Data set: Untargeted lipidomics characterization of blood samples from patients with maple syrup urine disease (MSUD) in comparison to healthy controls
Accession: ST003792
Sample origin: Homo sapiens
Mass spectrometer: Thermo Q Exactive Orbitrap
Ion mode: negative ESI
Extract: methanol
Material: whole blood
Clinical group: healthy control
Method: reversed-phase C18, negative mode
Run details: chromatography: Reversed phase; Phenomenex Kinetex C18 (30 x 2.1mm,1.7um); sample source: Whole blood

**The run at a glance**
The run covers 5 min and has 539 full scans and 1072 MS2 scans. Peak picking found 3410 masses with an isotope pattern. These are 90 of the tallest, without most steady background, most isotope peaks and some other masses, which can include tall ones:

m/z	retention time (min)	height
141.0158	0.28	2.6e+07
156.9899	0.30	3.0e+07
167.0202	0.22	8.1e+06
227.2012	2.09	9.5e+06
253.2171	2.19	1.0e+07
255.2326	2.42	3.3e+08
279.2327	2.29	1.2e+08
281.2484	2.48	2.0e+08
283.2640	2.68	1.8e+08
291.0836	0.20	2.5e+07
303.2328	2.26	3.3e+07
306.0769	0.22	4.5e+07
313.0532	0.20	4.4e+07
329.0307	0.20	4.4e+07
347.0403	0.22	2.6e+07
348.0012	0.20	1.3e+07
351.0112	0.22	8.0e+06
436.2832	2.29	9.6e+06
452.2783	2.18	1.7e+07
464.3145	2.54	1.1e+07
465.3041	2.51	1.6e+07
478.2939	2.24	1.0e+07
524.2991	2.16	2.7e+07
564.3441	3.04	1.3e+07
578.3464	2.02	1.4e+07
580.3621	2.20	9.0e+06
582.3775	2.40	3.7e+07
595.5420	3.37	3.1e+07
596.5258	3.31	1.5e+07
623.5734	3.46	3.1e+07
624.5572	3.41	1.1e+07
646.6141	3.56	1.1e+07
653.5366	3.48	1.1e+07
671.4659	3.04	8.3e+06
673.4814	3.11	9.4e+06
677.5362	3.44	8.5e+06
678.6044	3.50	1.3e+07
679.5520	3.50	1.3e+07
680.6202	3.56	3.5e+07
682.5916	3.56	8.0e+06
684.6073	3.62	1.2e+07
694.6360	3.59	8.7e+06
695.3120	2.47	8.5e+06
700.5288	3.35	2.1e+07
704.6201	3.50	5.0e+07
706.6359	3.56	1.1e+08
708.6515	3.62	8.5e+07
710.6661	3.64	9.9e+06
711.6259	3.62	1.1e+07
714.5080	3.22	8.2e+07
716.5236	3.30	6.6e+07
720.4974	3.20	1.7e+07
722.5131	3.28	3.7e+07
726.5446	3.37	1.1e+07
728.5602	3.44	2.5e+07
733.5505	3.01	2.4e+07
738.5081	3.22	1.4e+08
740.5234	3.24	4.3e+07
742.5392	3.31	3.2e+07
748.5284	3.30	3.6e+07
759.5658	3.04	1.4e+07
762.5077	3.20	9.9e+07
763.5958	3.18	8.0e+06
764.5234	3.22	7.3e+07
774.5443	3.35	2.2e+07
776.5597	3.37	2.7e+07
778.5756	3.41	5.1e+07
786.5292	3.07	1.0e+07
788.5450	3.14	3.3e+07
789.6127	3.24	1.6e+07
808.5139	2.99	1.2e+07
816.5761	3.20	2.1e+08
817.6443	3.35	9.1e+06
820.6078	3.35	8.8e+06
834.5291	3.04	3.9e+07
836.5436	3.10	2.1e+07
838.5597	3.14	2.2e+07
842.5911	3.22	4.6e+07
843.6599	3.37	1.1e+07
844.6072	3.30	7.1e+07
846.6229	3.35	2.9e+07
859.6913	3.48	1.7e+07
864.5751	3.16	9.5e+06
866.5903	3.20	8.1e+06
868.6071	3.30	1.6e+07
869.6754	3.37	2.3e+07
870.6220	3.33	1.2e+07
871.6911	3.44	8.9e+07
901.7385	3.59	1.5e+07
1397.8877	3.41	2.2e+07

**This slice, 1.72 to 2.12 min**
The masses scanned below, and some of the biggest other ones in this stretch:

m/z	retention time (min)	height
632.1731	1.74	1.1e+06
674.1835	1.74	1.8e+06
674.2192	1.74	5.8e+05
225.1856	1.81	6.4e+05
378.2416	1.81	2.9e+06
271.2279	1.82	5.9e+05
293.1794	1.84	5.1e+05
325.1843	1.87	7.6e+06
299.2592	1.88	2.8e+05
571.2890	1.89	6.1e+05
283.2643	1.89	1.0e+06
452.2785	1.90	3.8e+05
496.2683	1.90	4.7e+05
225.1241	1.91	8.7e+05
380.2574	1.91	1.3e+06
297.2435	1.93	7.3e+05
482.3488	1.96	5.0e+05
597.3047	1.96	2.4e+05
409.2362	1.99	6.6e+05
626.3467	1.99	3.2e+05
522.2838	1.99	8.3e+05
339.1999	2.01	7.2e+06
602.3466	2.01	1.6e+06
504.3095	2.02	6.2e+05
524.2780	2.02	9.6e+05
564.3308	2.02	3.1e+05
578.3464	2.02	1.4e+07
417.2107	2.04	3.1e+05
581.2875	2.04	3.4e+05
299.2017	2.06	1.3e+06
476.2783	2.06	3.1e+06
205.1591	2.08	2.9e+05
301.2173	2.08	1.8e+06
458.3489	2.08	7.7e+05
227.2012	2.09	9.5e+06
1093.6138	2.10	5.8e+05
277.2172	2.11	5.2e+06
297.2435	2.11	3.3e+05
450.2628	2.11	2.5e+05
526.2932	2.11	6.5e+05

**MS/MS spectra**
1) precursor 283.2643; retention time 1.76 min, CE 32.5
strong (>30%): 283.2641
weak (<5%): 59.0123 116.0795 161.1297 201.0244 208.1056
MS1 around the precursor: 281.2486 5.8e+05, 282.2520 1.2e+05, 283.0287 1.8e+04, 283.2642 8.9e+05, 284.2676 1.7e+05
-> Likely formula C18H36O2 ([M-H]-, ion C18H35O2-).

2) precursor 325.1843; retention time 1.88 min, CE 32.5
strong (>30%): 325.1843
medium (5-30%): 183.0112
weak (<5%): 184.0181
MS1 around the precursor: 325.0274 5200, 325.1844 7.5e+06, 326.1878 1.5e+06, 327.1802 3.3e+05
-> Likely formula C18H30O3S ([M-H]-, ion C18H29O3S-). Estimated probability 1.00. Class: Benzene and substituted derivatives.
Assigned peaks: 183.0112 C8H7O3S- | 325.1843 C18H29O3S- precursor
Ranked candidates for C18H30O3S [M-H]-: 4-dodecan-3-ylbenzenesulfonic acid, CCCCCCCCCC(CC)c1ccc(S(=O)(=O)O)cc1 0.09 | 4-dodecan-6-ylbenzenesulfonic acid, CCCCCCC(CCCCC)c1ccc(S(=O)(=O)O)cc1 0.09 | 4-dodecan-2-ylbenzenesulfonic acid, CCCCCCCCCCC(C)c1ccc(S(=O)(=O)O)cc1 0.06 | Dodecylbenzenesulfonic acid, CCCCCCCCCCCCc1ccc(S(=O)(=O)O)cc1 0.05 | other 0.71

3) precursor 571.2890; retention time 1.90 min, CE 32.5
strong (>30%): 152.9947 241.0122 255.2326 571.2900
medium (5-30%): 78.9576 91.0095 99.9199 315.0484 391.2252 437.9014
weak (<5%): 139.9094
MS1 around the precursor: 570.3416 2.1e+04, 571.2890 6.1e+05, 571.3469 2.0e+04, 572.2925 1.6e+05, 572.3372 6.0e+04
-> LPI 16:0, C25H49O12P, [M-H]-; lysophosphatidylinositol by its class-specific fragments.
Assigned peaks: 152.9947 C3H6O5P- | 241.0122 C6H10O8P- | 255.2326 C16H31O2- | 315.0484 C9H16O10P- | 391.2252 C19H36O6P- | 571.2900 C25H48O12P- precursor

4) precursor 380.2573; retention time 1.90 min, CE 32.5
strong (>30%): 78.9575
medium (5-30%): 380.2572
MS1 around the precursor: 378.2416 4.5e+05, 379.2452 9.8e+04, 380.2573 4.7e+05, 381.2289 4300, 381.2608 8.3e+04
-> Tentative composition C18H39NO5P-. Much of the strong signal is not assigned to this ion.

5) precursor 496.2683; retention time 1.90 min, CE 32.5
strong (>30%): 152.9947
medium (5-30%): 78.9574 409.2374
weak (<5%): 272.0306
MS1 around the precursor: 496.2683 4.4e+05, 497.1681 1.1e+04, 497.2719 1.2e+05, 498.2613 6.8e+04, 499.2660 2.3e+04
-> Likely the lipid LPS 16:0 (C22H44NO9P, [M-H]-). Estimated probability 0.87.
Assigned peaks: 152.9947 C3H6O5P-

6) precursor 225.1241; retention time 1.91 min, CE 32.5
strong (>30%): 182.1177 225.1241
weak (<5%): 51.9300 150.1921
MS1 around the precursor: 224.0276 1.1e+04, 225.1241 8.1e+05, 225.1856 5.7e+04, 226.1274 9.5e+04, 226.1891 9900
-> Tentative composition C11H17N2O3-. Estimated probability 0.51.
Assigned peaks: 182.1177 C10H16NO2- loss of HNCO | 225.1241 C11H17N2O3- precursor
Ranked candidates for C11H18N2O3 [M-H]-: pentobarbital, CCCC(C)C1(CC)C(=O)NC(=O)NC1=O 0.27 | other 0.73

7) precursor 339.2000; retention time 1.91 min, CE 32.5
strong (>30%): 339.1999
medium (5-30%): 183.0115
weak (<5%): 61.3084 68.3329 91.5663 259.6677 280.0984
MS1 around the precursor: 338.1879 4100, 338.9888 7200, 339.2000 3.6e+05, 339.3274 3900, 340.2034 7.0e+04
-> Tentative composition C19H31O3S-. This scan alone may not settle the call.

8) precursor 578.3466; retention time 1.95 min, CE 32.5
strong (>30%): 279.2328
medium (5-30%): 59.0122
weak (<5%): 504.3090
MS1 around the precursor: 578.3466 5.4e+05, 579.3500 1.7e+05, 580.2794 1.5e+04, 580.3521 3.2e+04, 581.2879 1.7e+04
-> Tentatively the lipid LPC 18:2 (C26H50NO7P, [M+CH3COO]-). Estimated probability 0.67.
Assigned peaks: 279.2328 C18H31O2-

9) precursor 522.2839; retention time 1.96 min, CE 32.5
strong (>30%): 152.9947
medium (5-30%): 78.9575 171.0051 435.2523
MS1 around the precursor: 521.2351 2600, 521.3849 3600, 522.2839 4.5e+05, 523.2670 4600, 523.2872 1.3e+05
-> Lipid LPS 18:1 (C24H46NO9P, [M-H]-); chains and positions are not fixed. Estimated probability 0.92.
Assigned peaks: 152.9947 C3H6O5P- | 171.0051 C3H8O6P-

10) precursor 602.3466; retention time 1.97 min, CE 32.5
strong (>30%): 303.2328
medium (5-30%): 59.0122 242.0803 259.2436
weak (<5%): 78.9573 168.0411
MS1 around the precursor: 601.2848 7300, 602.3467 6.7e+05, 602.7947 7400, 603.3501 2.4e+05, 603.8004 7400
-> Likely the lipid LPC 20:4 (C28H50NO7P, [M+CH3COO]-). This scan alone may not settle the call. Estimated probability 0.76.
Assigned peaks: 242.0803 C7H17NO6P- | 303.2328 C20H31O2-

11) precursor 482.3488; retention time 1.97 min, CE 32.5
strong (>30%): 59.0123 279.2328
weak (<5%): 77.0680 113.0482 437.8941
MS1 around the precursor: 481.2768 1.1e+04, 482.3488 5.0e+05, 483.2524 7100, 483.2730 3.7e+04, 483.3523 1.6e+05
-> Tentative composition C27H48NO6-. This scan alone may not settle the call. Estimated probability 0.70.
Assigned peaks: 279.2328 C18H31O2-

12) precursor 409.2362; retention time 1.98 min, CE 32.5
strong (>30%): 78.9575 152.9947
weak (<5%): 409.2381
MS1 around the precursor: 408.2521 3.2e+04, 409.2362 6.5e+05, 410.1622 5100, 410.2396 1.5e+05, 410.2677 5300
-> Likely the lipid LPA 16:0 (C19H39O7P, [M-H]-). Estimated probability 0.84.
Assigned peaks: 152.9947 C3H6O5P- | 409.2381 C19H38O7P- precursor

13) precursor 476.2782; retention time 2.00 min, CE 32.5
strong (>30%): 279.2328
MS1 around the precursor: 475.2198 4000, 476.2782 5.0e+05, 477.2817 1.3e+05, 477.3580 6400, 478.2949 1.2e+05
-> lysophosphatidylethanolamine; LPE 18:2; C23H44NO7P; [M-H]-.
Assigned peaks: 279.2328 C18H31O2-

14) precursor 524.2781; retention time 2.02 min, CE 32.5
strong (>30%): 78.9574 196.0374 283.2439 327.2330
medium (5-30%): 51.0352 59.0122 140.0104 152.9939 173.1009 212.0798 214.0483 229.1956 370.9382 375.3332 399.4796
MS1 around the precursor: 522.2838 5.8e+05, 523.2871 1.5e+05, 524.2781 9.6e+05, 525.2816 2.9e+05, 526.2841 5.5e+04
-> Lipid: LPE 22:6 (C27H44NO7P, [M-H]-).
Assigned peaks: 140.0104 C6H4O4-• | 196.0374 C5H11NO5P- | 214.0483 C5H13NO6P- | 229.1956 C17H25- | 327.2330 C22H31O2-

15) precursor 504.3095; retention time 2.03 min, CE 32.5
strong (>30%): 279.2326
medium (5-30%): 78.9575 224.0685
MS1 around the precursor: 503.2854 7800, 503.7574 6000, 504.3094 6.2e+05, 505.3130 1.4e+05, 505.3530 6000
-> Likely formula C25H48NO7P ([M-H]-, ion C25H47NO7P-). Estimated probability 0.99. Class: Glycerophospholipids.
Assigned peaks: 224.0685 C7H15NO5P- | 279.2326 C18H31O2-
Ranked candidates for C25H48NO7P [M-H]-: CCCCCC=CCC=CCCCCCCCC(=O)OCC(O)COP(=O)(O)OCCN(C)C (in silico) 0.13 | CCCCCC=CCC=CCCCCCCCC(=O)OC(CO)COP(=O)(O)OCCN(C)C 0.13 | other 0.74

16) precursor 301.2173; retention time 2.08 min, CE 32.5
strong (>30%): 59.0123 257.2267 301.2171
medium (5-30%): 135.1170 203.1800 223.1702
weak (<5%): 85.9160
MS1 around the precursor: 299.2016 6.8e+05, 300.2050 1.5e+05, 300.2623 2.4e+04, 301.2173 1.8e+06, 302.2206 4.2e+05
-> Lipid FA 20:5 (C20H30O2, [M-H]-); chains and positions are not fixed. Estimated probability 0.91.
Assigned peaks: 135.1170 C10H15- | 203.1800 C15H23- loss of C5H6O2 | 223.1702 C14H23O2- loss of C6H6 | 257.2267 C19H29- loss of CO2 | 301.2171 C20H29O2- precursor

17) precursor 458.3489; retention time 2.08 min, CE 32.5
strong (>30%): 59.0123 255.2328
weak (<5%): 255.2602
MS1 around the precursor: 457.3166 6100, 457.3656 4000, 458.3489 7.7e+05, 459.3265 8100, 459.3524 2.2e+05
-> Tentative composition C25H48NO6-. This scan alone may not settle the call. Estimated probability 0.80.
Assigned peaks: 255.2328 C16H31O2-

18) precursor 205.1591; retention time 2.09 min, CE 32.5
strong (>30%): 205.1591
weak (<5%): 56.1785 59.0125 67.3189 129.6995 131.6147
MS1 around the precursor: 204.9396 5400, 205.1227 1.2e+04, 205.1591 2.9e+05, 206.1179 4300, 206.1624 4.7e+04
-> The ion is C14H21O-. May be an in-source fragment.

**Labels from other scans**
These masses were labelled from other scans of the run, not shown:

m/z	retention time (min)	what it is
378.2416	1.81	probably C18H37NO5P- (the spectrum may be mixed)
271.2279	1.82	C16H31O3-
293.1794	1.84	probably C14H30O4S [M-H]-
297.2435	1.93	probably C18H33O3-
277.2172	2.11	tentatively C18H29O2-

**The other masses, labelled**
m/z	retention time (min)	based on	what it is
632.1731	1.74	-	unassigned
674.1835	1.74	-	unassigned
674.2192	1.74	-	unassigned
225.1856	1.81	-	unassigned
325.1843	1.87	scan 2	probably C18H30O3S [M-H]-
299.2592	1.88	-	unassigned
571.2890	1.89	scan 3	LPI 16:0, C25H49O12P [M-H]-
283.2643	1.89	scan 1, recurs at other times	probably C18H36O2 [M-H]- (perhaps background, or a peak's tail)
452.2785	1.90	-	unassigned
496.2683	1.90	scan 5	likely LPS 16:0, C22H44NO9P [M-H]-
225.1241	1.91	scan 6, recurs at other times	tentatively C11H17N2O3- (perhaps background, or a peak's tail)
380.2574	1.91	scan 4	tentatively C18H39NO5P- (the spectrum may be mixed)
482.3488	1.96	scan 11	tentatively C27H48NO6-
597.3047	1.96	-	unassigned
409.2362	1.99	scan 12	likely LPA 16:0, C19H39O7P [M-H]-
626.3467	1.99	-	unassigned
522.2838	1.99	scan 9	LPS 18:1, C24H46NO9P [M-H]-
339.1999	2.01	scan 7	tentatively C19H31O3S-
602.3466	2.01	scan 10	likely LPC 20:4, C28H50NO7P [M+CH3COO]-
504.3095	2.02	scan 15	probably C25H48NO7P [M-H]-
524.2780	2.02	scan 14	LPE 22:6, C27H44NO7P [M-H]-
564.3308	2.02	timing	probably [M+HCOO]- of the molecule that gives 578.3464 (tentatively LPC 18:2)
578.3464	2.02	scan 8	tentatively LPC 18:2, C26H50NO7P [M+CH3COO]-
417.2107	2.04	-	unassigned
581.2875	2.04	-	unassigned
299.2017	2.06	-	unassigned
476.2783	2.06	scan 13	LPE 18:2, C23H44NO7P [M-H]-
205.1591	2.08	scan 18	probably C14H21O-
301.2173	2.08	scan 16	FA 20:5, C20H30O2 [M-H]-
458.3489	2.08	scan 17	tentatively C25H48NO6-
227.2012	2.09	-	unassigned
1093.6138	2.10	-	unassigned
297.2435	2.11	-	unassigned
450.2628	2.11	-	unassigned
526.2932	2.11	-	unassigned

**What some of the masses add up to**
- At 2.02 min, 2 masses probably come from one molecule, tentatively LPC 18:2 (C26H50NO7P): 578.3464 [M+CH3COO]- and 564.3308 [M+HCOO]-.